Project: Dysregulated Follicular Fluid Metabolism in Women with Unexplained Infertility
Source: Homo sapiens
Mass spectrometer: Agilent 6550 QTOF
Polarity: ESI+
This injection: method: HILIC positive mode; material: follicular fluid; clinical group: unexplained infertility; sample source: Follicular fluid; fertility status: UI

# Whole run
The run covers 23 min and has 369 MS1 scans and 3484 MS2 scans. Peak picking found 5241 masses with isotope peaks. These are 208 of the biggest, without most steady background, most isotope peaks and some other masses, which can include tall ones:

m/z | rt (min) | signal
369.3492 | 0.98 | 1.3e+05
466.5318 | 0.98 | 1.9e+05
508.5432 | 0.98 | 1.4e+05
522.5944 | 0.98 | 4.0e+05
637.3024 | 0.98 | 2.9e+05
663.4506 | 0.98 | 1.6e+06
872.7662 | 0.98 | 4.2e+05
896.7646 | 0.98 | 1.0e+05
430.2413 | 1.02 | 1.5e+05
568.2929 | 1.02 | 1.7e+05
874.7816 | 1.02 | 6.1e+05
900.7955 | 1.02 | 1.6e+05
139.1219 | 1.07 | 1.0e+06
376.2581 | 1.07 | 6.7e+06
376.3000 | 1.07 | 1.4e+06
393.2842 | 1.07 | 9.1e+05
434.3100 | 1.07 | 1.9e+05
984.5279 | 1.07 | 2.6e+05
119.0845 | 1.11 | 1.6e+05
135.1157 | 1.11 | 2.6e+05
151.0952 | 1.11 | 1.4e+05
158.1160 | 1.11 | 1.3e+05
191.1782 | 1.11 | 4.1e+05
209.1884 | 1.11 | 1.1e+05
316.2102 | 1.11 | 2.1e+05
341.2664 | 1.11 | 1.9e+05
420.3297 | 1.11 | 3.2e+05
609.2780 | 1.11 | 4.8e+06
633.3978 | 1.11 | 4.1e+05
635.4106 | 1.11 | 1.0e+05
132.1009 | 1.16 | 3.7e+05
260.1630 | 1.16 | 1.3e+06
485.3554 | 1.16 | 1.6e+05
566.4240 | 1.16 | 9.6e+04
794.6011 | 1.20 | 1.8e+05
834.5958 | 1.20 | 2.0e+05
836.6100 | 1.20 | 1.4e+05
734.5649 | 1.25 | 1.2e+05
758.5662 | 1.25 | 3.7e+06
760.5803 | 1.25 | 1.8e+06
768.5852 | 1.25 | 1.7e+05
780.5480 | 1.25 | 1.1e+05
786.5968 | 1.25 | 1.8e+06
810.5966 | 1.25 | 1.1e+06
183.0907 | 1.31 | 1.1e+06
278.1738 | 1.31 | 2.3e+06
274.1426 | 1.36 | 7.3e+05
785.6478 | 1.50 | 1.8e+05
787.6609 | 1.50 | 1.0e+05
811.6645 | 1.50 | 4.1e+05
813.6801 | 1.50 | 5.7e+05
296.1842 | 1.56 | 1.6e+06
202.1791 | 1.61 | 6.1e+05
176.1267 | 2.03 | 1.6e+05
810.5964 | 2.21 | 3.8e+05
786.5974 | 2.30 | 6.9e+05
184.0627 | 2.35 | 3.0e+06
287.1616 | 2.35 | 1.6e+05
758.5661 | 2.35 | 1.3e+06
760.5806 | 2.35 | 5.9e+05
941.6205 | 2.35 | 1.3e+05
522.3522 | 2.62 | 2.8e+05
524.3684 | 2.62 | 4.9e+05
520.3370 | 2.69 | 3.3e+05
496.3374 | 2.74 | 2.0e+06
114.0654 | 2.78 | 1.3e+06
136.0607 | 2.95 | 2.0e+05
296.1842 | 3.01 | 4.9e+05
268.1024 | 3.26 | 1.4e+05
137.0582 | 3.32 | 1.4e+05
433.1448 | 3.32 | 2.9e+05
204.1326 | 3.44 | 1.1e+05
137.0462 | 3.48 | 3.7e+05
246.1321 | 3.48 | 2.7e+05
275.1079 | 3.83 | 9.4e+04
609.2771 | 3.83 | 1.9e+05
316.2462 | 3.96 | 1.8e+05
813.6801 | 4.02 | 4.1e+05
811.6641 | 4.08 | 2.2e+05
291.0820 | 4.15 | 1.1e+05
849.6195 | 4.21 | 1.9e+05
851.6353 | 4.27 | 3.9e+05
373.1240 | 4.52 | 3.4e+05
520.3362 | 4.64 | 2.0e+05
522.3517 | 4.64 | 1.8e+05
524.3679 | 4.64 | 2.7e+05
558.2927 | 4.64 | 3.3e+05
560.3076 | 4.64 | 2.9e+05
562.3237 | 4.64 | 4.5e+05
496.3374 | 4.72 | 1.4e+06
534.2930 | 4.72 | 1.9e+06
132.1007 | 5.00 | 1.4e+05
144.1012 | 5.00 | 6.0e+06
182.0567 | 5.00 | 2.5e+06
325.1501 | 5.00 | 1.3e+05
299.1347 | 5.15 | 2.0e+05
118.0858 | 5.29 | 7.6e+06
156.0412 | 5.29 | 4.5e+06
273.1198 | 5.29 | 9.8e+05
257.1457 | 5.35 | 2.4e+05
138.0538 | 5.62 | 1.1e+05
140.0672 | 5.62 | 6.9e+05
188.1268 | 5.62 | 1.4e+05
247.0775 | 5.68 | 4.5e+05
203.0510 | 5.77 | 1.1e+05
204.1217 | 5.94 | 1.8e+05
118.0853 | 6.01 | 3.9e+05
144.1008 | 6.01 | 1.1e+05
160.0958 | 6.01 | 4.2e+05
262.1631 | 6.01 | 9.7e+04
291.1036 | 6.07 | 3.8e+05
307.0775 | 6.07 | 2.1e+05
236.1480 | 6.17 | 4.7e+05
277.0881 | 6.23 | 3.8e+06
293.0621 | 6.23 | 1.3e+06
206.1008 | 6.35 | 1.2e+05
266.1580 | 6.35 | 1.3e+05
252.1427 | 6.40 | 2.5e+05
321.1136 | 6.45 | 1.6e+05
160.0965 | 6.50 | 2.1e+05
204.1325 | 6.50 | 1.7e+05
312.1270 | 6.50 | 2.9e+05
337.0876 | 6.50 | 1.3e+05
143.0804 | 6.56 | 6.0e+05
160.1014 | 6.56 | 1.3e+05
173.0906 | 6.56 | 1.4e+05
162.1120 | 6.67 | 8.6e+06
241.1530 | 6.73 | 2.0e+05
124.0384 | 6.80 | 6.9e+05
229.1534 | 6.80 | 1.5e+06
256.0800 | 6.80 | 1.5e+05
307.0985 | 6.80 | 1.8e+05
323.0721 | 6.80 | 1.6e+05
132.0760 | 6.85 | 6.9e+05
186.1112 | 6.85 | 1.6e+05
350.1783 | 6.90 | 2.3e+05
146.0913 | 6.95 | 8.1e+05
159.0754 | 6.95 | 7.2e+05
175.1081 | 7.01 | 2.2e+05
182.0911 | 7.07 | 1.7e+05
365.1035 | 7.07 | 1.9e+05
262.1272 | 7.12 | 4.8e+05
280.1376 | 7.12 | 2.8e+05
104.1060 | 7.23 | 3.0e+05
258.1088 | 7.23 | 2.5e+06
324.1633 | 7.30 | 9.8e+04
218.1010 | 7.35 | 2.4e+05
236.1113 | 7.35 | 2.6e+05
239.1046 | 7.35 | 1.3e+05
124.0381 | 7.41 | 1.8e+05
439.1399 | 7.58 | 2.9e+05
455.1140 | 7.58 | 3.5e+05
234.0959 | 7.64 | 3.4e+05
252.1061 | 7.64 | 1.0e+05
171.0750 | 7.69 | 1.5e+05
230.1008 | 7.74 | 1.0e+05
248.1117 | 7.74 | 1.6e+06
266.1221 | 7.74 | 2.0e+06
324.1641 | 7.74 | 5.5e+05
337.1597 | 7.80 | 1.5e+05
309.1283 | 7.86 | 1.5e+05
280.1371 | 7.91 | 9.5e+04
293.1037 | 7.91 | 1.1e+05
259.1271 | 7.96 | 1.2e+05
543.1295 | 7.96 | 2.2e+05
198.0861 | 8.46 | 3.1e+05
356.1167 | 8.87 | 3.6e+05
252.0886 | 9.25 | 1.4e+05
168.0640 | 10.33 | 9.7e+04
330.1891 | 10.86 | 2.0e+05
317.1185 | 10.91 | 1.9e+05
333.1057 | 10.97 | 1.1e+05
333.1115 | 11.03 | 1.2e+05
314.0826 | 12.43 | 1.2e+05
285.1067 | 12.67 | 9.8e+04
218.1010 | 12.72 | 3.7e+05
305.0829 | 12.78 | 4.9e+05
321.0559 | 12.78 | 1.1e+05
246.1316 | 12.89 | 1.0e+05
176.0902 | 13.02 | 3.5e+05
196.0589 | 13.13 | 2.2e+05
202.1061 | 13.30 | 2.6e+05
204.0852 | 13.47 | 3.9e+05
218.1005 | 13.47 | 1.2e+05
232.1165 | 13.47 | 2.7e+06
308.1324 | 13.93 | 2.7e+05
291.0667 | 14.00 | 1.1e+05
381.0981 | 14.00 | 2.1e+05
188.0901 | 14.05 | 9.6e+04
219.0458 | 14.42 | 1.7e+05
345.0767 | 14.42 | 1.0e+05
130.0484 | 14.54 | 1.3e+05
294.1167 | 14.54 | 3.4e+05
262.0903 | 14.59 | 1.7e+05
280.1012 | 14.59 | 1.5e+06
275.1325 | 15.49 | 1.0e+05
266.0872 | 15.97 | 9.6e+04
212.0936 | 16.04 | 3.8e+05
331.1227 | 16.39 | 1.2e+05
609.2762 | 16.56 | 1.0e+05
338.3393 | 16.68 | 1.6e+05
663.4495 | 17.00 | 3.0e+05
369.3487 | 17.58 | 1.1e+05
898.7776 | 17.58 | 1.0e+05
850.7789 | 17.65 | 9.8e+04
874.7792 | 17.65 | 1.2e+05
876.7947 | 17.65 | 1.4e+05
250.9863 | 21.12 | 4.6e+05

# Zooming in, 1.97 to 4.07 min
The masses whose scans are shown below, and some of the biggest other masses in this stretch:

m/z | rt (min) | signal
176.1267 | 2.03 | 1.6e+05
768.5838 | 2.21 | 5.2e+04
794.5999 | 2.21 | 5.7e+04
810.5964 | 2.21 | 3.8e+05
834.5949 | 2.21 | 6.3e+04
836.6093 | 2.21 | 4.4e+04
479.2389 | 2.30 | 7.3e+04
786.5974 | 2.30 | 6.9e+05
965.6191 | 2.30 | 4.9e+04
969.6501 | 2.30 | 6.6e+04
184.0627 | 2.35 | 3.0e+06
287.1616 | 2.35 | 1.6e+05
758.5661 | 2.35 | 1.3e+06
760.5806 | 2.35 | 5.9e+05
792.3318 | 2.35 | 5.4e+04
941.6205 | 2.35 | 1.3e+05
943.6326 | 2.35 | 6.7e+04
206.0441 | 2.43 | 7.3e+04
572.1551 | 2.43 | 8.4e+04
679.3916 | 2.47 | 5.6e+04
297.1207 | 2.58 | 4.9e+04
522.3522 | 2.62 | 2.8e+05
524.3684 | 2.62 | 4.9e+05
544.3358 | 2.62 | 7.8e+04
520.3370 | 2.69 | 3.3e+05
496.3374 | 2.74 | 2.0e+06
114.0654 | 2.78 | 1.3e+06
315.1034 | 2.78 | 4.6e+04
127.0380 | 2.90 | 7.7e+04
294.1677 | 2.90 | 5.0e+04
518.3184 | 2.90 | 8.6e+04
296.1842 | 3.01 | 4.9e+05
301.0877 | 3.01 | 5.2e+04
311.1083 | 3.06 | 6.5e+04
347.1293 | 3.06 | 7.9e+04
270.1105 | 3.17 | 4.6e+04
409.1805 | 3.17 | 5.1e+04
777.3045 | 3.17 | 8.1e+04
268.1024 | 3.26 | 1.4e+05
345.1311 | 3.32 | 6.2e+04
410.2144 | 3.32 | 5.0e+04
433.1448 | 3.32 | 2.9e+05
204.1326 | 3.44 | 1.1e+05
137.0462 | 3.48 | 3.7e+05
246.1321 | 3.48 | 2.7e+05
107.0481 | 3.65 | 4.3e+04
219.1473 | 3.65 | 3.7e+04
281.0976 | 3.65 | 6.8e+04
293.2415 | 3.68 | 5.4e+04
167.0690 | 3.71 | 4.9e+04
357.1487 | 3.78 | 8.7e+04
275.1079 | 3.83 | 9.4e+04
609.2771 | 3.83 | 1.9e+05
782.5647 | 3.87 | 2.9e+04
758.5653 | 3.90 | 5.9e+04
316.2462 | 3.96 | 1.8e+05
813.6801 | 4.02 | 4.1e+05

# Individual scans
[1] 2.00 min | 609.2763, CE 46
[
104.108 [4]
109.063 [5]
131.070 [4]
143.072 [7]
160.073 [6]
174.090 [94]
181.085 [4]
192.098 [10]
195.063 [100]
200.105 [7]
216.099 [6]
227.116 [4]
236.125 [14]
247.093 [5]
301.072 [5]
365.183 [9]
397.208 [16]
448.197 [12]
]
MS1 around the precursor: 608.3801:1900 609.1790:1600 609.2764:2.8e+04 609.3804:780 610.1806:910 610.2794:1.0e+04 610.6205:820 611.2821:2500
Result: [M+H]+ of C33H40N2O9: Reserpine, COC(=O)C1C2CC3c4[nH]c5cc(OC)ccc5c4CCN3CC2CC(OC(=O)c2cc(OC)c(OC)c(OC)c2)C1OC, or an isomer much like it. Confidence 0.95. Class: Corynanthean-type alkaloids.
Structure candidates for C33H40N2O9 [M+H]+, most likely first: Reserpine, COC(=O)C1C2CC3c4[nH]c5cc(OC)ccc5c4CCN3CC2CC(OC(=O)c2cc(OC)c(OC)c(OC)c2)C1OC (0.44) | Methoserpidine, COC(=O)C1C2CC3c4[nH]c5ccc(OC)cc5c4CCN3CC2CC(OC(=O)c2cc(OC)c(OC)c(OC)c2)C1OC (0.09) | not listed (0.47)
Peaks: 397.208 C23H29N2O4+ | 365.183 C22H25N2O3+ | 247.093 C14H15O4+ | 236.125 C13H18NO3+ | 227.116 C14H15N2O+ | 216.099 C13H14NO2+ | 200.105 C13H14NO+ | 195.063 C10H11O4+ | 181.085 C10H13O3+ | 174.090 C11H12NO+ | 131.070 C6H11O3+ | 109.063 C7H9O+

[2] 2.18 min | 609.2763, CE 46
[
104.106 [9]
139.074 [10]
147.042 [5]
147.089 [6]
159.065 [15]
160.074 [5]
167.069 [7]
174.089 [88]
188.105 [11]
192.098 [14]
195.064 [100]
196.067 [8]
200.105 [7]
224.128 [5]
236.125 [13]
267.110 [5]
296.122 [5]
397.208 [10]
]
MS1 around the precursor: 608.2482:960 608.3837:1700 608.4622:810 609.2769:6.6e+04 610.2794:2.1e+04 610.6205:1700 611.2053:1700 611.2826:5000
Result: [M+H]+ of C33H40N2O9: Reserpine, COC(=O)C1C2CC3c4[nH]c5cc(OC)ccc5c4CCN3CC2CC(OC(=O)c2cc(OC)c(OC)c(OC)c2)C1OC, or an isomer much like it. Confidence 0.96. Class: Corynanthean-type alkaloids.
Structure candidates for C33H40N2O9 [M+H]+, most likely first: Reserpine, COC(=O)C1C2CC3c4[nH]c5cc(OC)ccc5c4CCN3CC2CC(OC(=O)c2cc(OC)c(OC)c(OC)c2)C1OC (0.45) | Methoserpidine, COC(=O)C1C2CC3c4[nH]c5ccc(OC)cc5c4CCN3CC2CC(OC(=O)c2cc(OC)c(OC)c(OC)c2)C1OC (0.09) | not listed (0.46)
Peaks: 397.208 C23H29N2O4+ | 267.110 C16H15N2O2+ | 236.125 C13H18NO3+ | 200.105 C13H14NO+ | 195.064 C10H11O4+ | 188.105 C12H14NO+ | 174.089 C11H12NO+ | 167.069 C9H11O3+ | 160.074 C10H10NO+ | 147.042 C9H7O2+ | 139.074 C8H11O2+ | 104.106 C5H14NO+

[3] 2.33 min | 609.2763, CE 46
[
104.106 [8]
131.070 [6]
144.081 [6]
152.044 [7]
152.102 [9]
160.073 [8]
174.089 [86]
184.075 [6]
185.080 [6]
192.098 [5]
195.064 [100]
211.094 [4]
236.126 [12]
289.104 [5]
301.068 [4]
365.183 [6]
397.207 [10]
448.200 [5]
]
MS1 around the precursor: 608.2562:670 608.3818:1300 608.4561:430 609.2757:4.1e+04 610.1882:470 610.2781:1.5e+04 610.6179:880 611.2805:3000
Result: [M+H]+ of C33H40N2O9: Reserpine, COC(=O)C1C2CC3c4[nH]c5cc(OC)ccc5c4CCN3CC2CC(OC(=O)c2cc(OC)c(OC)c(OC)c2)C1OC, or an isomer much like it. Confidence 0.95.
Structure candidates for C33H40N2O9 [M+H]+, most likely first: Reserpine, COC(=O)C1C2CC3c4[nH]c5cc(OC)ccc5c4CCN3CC2CC(OC(=O)c2cc(OC)c(OC)c(OC)c2)C1OC (0.44) | Methoserpidine, COC(=O)C1C2CC3c4[nH]c5ccc(OC)cc5c4CCN3CC2CC(OC(=O)c2cc(OC)c(OC)c(OC)c2)C1OC (0.09) | not listed (0.47)
Peaks: 397.207 C23H29N2O4+ | 365.183 C22H25N2O3+ | 301.068 C16H13O6+ | 289.104 C16H17O5+ | 236.126 C13H18NO3+ | 211.094 C11H15O4+ | 195.064 C10H11O4+ | 185.080 C9H13O4+ | 184.075 C12H10NO+ | 174.089 C11H12NO+ | 104.106 C5H14NO+

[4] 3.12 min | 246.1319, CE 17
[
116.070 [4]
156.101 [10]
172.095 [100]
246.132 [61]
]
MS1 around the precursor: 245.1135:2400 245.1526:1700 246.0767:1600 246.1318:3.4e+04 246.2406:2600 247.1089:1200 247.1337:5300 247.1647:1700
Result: Ranked ion formulas (unconfirmed): C11H20NO5+, score 0.41. By mass alone: 172.095 C8H14NO3+, 156.101 C8H14NO2+.

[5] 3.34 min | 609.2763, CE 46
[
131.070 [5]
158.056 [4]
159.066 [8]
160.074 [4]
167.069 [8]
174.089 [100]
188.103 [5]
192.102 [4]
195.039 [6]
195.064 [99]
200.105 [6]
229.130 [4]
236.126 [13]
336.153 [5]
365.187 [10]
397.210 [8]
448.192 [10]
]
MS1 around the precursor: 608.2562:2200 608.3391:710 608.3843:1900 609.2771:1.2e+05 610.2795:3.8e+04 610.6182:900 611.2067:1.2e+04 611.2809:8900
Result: [M+H]+ of C33H40N2O9: Reserpine, COC(=O)C1C2CC3c4[nH]c5cc(OC)ccc5c4CCN3CC2CC(OC(=O)c2cc(OC)c(OC)c(OC)c2)C1OC, or an isomer much like it. Confidence 0.97. Class: Corynanthean-type alkaloids.
Structure candidates for C33H40N2O9 [M+H]+, most likely first: Reserpine, COC(=O)C1C2CC3c4[nH]c5cc(OC)ccc5c4CCN3CC2CC(OC(=O)c2cc(OC)c(OC)c(OC)c2)C1OC (0.45) | Methoserpidine, COC(=O)C1C2CC3c4[nH]c5ccc(OC)cc5c4CCN3CC2CC(OC(=O)c2cc(OC)c(OC)c(OC)c2)C1OC (0.09) | not listed (0.46)
Peaks: 448.192 C23H30NO8+ | 365.187 C27H25O+ | 236.126 C13H18NO3+ | 200.105 C13H14NO+ | 195.064 C10H11O4+ | 195.039 C8H7N2O4+ | 174.089 C11H12NO+ | 167.069 C9H11O3+ | 160.074 C10H10NO+ | 131.070 C6H11O3+

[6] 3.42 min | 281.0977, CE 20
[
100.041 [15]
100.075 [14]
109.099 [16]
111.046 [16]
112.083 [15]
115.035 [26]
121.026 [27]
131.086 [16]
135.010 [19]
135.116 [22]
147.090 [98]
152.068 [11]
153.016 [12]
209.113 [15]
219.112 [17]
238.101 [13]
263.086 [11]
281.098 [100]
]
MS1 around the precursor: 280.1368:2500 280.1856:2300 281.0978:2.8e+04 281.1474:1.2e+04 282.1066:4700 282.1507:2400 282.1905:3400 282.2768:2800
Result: Mass differences fit H2O to 263.086. By mass alone: 147.090 C9H11N2+.

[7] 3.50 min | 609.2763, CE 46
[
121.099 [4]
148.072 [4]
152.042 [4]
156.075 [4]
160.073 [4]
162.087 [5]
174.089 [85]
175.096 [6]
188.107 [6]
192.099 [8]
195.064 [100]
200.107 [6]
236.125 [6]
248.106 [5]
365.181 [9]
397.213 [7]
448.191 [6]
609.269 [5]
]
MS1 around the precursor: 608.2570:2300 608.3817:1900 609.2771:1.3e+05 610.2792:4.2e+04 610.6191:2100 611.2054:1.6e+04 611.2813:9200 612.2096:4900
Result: [M+H]+ of C33H40N2O9: Reserpine, COC(=O)C1C2CC3c4[nH]c5cc(OC)ccc5c4CCN3CC2CC(OC(=O)c2cc(OC)c(OC)c(OC)c2)C1OC, or an isomer much like it. Confidence 0.97. Class: Corynanthean-type alkaloids.
Structure candidates for C33H40N2O9 [M+H]+, most likely first: Reserpine, COC(=O)C1C2CC3c4[nH]c5cc(OC)ccc5c4CCN3CC2CC(OC(=O)c2cc(OC)c(OC)c(OC)c2)C1OC (0.45) | Methoserpidine, COC(=O)C1C2CC3c4[nH]c5ccc(OC)cc5c4CCN3CC2CC(OC(=O)c2cc(OC)c(OC)c(OC)c2)C1OC (0.09) | not listed (0.46)
Peaks: 609.269 precursor | 448.191 C23H30NO8+ | 236.125 C13H18NO3+ | 195.064 C10H11O4+ | 192.099 C11H14NO2+ | 175.096 C8H15O4+ | 174.089 C11H12NO+

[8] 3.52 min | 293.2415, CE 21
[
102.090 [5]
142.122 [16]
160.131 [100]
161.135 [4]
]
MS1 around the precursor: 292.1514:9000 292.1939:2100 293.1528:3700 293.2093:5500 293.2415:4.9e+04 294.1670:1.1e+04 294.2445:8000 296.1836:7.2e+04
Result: Tentatively Edetol, CC(O)CN(CCN(CC(C)O)CC(C)O)CC(C)O (C14H32N2O4, [M+H]+). Confidence 0.52. Class: Organonitrogen compounds.
Structure candidates for C14H32N2O4 [M+H]+, most likely first: Edetol, CC(O)CN(CCN(CC(C)O)CC(C)O)CC(C)O (0.52) | not listed (0.48)
Peaks: 160.131 C8H18NO2+ | 142.122 C8H16NO+ | 102.090 C5H12NO+

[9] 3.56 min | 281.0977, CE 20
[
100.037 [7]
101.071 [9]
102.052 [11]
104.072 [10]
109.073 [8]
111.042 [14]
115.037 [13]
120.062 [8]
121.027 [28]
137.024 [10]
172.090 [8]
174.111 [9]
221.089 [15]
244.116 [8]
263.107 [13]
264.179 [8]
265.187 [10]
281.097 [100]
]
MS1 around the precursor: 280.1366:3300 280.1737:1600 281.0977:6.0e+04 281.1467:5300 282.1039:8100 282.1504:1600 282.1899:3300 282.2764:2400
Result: By mass alone: 174.111 C8H16NO3+.

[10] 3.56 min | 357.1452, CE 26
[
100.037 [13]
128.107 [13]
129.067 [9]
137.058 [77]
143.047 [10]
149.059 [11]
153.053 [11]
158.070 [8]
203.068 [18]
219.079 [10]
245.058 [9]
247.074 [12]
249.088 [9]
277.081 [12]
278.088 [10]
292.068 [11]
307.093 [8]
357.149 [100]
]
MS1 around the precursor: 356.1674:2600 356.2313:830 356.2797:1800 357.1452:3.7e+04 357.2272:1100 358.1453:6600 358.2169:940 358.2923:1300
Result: By mass alone: 158.070 C9H8N3+, 153.053 C8H9O3+.

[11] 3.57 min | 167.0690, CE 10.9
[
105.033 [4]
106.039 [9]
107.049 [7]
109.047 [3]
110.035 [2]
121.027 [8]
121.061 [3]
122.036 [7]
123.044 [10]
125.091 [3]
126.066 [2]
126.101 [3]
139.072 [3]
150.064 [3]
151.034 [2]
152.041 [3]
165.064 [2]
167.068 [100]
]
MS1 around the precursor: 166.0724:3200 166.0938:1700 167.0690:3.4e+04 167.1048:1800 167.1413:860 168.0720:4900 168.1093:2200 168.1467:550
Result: Ion formula C9H11O3+; adduct and structure open.

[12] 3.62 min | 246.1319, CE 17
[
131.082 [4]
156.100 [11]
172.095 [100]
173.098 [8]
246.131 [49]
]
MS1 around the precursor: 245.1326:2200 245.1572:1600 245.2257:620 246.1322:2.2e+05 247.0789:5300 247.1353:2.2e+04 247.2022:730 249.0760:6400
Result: Best ion formula, uncertain: C11H20NO5+. Confidence 0.72.
Peaks: 246.131 precursor | 172.095 C8H14NO3+ (loss of C3H6O2) | 156.100 C8H14NO2+ (loss of C3H6O3)

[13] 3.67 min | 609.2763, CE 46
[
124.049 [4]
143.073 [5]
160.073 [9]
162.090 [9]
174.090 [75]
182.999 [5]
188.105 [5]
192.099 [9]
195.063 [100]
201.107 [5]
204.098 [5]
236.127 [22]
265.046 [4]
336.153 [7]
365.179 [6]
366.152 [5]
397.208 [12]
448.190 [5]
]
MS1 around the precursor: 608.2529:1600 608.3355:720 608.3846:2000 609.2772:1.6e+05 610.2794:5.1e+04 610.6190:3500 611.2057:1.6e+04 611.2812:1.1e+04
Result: C33H40N2O9, [M+H]+: Reserpine or an isomer (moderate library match). COC(=O)C1C2CC3c4[nH]c5cc(OC)ccc5c4CCN3CC2CC(OC(=O)c2cc(OC)c(OC)c(OC)c2)C1OC. (Yohimbine alkaloids).
Peaks: 397.208 C23H29N2O4+ | 195.063 C10H11O4+ | 192.099 C11H14NO2+ | 188.105 C12H14NO+ | 174.090 C11H12NO+ | 162.090 C10H12NO+ | 160.073 C10H10NO+

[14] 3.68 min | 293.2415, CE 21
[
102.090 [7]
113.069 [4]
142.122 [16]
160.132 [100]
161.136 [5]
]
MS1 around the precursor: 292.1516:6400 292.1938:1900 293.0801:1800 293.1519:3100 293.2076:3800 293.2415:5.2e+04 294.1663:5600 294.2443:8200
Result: Tentatively Edetol, CC(O)CN(CCN(CC(C)O)CC(C)O)CC(C)O (C14H32N2O4, [M+H]+). Confidence 0.52. Class: Organonitrogen compounds.
Structure candidates for C14H32N2O4 [M+H]+, most likely first: Edetol, CC(O)CN(CCN(CC(C)O)CC(C)O)CC(C)O (0.52) | not listed (0.48)
Peaks: 160.132 C8H18NO2+ | 142.122 C8H16NO+ | 113.069 C5H9N2O+ | 102.090 C5H12NO+

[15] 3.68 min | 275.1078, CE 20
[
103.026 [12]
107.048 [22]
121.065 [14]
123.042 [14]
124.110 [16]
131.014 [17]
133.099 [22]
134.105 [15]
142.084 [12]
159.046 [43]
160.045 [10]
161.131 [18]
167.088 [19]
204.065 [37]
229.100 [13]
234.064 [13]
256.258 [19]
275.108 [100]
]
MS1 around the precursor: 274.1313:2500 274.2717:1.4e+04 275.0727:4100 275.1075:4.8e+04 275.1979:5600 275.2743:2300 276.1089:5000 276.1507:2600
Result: By mass alone: 161.131 C12H17+, 142.084 C7H12NO2+, 107.048 C7H7O+.

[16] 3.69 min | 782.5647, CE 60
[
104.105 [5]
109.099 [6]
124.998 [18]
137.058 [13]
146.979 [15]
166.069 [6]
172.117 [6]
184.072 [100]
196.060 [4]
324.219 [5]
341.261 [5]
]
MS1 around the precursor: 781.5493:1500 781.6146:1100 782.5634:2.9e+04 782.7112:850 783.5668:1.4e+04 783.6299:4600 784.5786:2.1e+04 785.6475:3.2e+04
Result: Likely the lipid PC 36:4 (C44H80NO8P, [M+H]+). Confidence 0.89.
Peaks: 184.072 C5H15NO4P+ | 166.069 C5H12NO5+ | 137.058 C8H9O2+ | 104.105 C5H14NO+

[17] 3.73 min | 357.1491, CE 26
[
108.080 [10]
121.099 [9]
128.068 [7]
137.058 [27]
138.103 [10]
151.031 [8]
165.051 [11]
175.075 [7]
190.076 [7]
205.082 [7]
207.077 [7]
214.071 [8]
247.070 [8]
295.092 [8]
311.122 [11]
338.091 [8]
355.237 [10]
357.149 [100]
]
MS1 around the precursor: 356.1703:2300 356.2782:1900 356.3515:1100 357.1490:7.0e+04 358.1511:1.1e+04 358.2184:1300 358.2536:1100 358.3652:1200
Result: By mass alone: 137.058 C8H9O2+, 108.080 C7H10N+.

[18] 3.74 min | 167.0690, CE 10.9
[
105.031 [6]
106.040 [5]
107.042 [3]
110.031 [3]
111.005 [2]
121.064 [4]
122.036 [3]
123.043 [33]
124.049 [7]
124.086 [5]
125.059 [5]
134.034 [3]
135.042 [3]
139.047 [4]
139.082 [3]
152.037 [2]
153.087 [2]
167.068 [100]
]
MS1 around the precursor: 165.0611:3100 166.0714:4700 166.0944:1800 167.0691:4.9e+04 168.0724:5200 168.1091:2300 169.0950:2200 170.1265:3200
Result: Ion formula C9H11O3+; adduct and structure open. This scan alone may not settle the call. Confidence 0.97.
Structure candidates for C9H10O3 [M+H]+, most likely first: 4-ethenyl-2-methoxybenzene-1,3-diol, C=Cc1ccc(O)c(OC)c1O (0.06) | Homovanillin, COc1cc(CC=O)ccc1O (0.05) | 4-ethenyl-6-methoxybenzene-1,3-diol, C=Cc1cc(OC)c(O)cc1O (0.05) | not listed (0.84)
Peaks: 167.068 precursor | 135.042 C8H7O2+ (loss of CH4O) | 125.059 C7H9O2+ (loss of C2H2O) | 123.043 C7H7O2+ (loss of C2H4O) | 121.064 C8H9O+ (loss of CH2O2) | 106.040 C7H6O+•

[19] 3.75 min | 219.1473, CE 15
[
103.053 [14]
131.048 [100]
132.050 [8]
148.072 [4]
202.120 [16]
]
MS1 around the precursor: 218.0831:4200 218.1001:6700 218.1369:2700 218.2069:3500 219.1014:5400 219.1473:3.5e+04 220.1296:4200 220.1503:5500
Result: Mass differences fit NH3 to 202.120. By mass alone: 131.048 C9H7O+.

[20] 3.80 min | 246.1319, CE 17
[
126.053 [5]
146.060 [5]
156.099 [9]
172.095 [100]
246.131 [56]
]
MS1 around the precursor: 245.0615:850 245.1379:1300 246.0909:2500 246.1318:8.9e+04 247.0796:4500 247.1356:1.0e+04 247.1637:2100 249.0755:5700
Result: Ranked ion formulas (unconfirmed): C11H20NO5+, score 0.19. By mass alone: 172.095 C8H14NO3+.

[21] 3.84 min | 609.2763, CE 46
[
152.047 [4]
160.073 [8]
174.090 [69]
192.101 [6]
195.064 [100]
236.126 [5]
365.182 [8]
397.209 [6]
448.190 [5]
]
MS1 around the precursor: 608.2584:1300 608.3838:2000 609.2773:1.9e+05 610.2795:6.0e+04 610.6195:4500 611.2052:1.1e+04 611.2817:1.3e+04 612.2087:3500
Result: [M+H]+ of C33H40N2O9. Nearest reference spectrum Reserpine, COC(=O)C1C2CC3c4[nH]c5cc(OC)ccc5c4CCN3CC2CC(OC(=O)c2cc(OC)c(OC)c(OC)c2)C1OC; the fit is partial, so an isomer is as likely. Compound class: Yohimbine alkaloids.
Peaks: 397.209 C23H29N2O4+ | 365.182 C22H25N2O3+ | 236.126 C13H18NO3+ | 195.064 C10H11O4+ | 192.101 C11H14NO2+ | 174.090 C11H12NO+ | 152.047 C11H6N+

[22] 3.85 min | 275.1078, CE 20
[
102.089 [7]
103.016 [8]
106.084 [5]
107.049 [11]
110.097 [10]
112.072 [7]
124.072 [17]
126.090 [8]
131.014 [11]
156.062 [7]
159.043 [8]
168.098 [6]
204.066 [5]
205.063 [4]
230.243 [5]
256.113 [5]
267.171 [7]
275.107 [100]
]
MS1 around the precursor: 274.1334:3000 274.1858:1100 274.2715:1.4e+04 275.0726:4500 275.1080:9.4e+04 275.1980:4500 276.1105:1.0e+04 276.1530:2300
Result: Unknown.

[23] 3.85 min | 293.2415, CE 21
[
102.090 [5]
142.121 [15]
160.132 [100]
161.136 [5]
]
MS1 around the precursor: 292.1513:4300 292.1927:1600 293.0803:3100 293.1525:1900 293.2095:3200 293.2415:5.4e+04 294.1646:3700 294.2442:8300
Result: Tentatively Edetol, CC(O)CN(CCN(CC(C)O)CC(C)O)CC(C)O (C14H32N2O4, [M+H]+). Confidence 0.52.
Structure candidates for C14H32N2O4 [M+H]+, most likely first: Edetol, CC(O)CN(CCN(CC(C)O)CC(C)O)CC(C)O (0.52) | not listed (0.48)
Peaks: 160.132 C8H18NO2+ | 142.121 C8H16NO+ | 102.090 C5H12NO+

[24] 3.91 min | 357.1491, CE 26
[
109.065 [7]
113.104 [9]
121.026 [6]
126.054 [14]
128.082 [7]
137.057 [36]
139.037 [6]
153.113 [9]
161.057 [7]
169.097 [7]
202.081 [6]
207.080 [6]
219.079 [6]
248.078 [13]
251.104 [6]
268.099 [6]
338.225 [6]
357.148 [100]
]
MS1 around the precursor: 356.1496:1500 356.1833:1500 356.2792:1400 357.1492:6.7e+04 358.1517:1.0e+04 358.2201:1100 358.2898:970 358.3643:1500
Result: No annotation.

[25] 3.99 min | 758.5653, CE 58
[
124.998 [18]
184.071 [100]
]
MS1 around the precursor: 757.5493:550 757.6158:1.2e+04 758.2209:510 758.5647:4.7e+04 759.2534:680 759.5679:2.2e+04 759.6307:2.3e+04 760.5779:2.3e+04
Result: Level 3: PC 34:2 | C42H80NO8P | [M+H]+.
Peaks: 184.071 C5H15NO4P+ | 124.998 C2H6O4P+

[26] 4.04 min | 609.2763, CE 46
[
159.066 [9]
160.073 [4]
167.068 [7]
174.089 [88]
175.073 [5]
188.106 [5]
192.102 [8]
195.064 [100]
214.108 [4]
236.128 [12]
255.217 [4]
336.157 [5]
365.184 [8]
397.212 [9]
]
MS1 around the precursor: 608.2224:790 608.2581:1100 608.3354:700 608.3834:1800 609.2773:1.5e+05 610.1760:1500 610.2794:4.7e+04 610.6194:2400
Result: [M+H]+ of C33H40N2O9: Reserpine, COC(=O)C1C2CC3c4[nH]c5cc(OC)ccc5c4CCN3CC2CC(OC(=O)c2cc(OC)c(OC)c(OC)c2)C1OC, or an isomer much like it. Confidence 0.97.
Structure candidates for C33H40N2O9 [M+H]+, most likely first: Reserpine, COC(=O)C1C2CC3c4[nH]c5cc(OC)ccc5c4CCN3CC2CC(OC(=O)c2cc(OC)c(OC)c(OC)c2)C1OC (0.45) | Methoserpidine, COC(=O)C1C2CC3c4[nH]c5ccc(OC)cc5c4CCN3CC2CC(OC(=O)c2cc(OC)c(OC)c(OC)c2)C1OC (0.09) | not listed (0.46)
Peaks: 397.212 C28H29O2+ | 236.128 C16H16N2+• | 195.064 C10H11O4+ | 188.106 C12H14NO+ | 175.073 C11H11O2+ | 174.089 C11H12NO+ | 167.068 C9H11O3+

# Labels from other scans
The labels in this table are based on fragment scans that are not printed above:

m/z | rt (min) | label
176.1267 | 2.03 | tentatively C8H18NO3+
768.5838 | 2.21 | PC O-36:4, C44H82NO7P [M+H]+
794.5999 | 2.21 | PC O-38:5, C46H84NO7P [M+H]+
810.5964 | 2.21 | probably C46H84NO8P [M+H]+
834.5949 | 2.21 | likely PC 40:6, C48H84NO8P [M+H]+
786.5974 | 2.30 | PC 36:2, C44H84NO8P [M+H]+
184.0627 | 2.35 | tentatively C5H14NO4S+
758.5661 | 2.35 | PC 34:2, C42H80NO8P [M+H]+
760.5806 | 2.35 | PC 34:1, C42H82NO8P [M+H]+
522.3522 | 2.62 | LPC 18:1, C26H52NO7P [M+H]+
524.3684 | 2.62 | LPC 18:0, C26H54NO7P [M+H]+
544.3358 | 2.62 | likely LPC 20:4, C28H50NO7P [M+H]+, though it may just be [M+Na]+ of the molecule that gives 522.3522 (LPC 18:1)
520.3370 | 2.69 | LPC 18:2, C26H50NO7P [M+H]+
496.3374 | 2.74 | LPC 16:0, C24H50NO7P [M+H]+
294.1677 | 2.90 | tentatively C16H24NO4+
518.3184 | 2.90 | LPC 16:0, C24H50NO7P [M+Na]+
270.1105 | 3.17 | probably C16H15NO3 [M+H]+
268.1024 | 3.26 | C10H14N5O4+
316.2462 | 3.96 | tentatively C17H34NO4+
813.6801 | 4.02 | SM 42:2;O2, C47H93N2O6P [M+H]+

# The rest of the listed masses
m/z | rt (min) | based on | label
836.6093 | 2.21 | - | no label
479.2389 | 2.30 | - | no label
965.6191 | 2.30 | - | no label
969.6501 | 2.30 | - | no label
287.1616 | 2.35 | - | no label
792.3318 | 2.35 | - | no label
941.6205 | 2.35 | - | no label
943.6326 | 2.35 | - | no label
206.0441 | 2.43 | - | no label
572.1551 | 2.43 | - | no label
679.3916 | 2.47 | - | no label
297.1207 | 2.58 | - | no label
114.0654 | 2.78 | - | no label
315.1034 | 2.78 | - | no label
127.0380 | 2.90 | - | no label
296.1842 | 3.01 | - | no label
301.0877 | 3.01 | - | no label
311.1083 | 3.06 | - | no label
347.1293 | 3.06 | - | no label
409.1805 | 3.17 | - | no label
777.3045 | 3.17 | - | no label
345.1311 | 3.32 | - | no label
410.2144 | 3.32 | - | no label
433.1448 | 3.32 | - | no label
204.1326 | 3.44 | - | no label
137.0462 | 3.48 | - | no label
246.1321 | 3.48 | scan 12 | tentatively C11H20NO5+
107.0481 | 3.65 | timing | probably an in-source fragment of the molecule that gives 167.0690 (C9H11O3+)
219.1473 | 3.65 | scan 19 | no label
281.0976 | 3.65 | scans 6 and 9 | no label
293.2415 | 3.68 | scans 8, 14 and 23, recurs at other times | tentatively Edetol, C14H32N2O4 [M+H]+, usually a lab contaminant (perhaps background, or a peak's tail)
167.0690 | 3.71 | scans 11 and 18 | probably C9H11O3+
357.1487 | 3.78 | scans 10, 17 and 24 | no label
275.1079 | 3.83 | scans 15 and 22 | no label
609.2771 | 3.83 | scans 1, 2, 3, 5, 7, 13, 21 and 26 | Reserpine or an isomer, C33H40N2O9 [M+H]+, often an added standard
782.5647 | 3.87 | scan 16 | likely PC 36:4, C44H80NO8P [M+H]+
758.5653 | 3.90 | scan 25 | PC 34:2, C42H80NO8P [M+H]+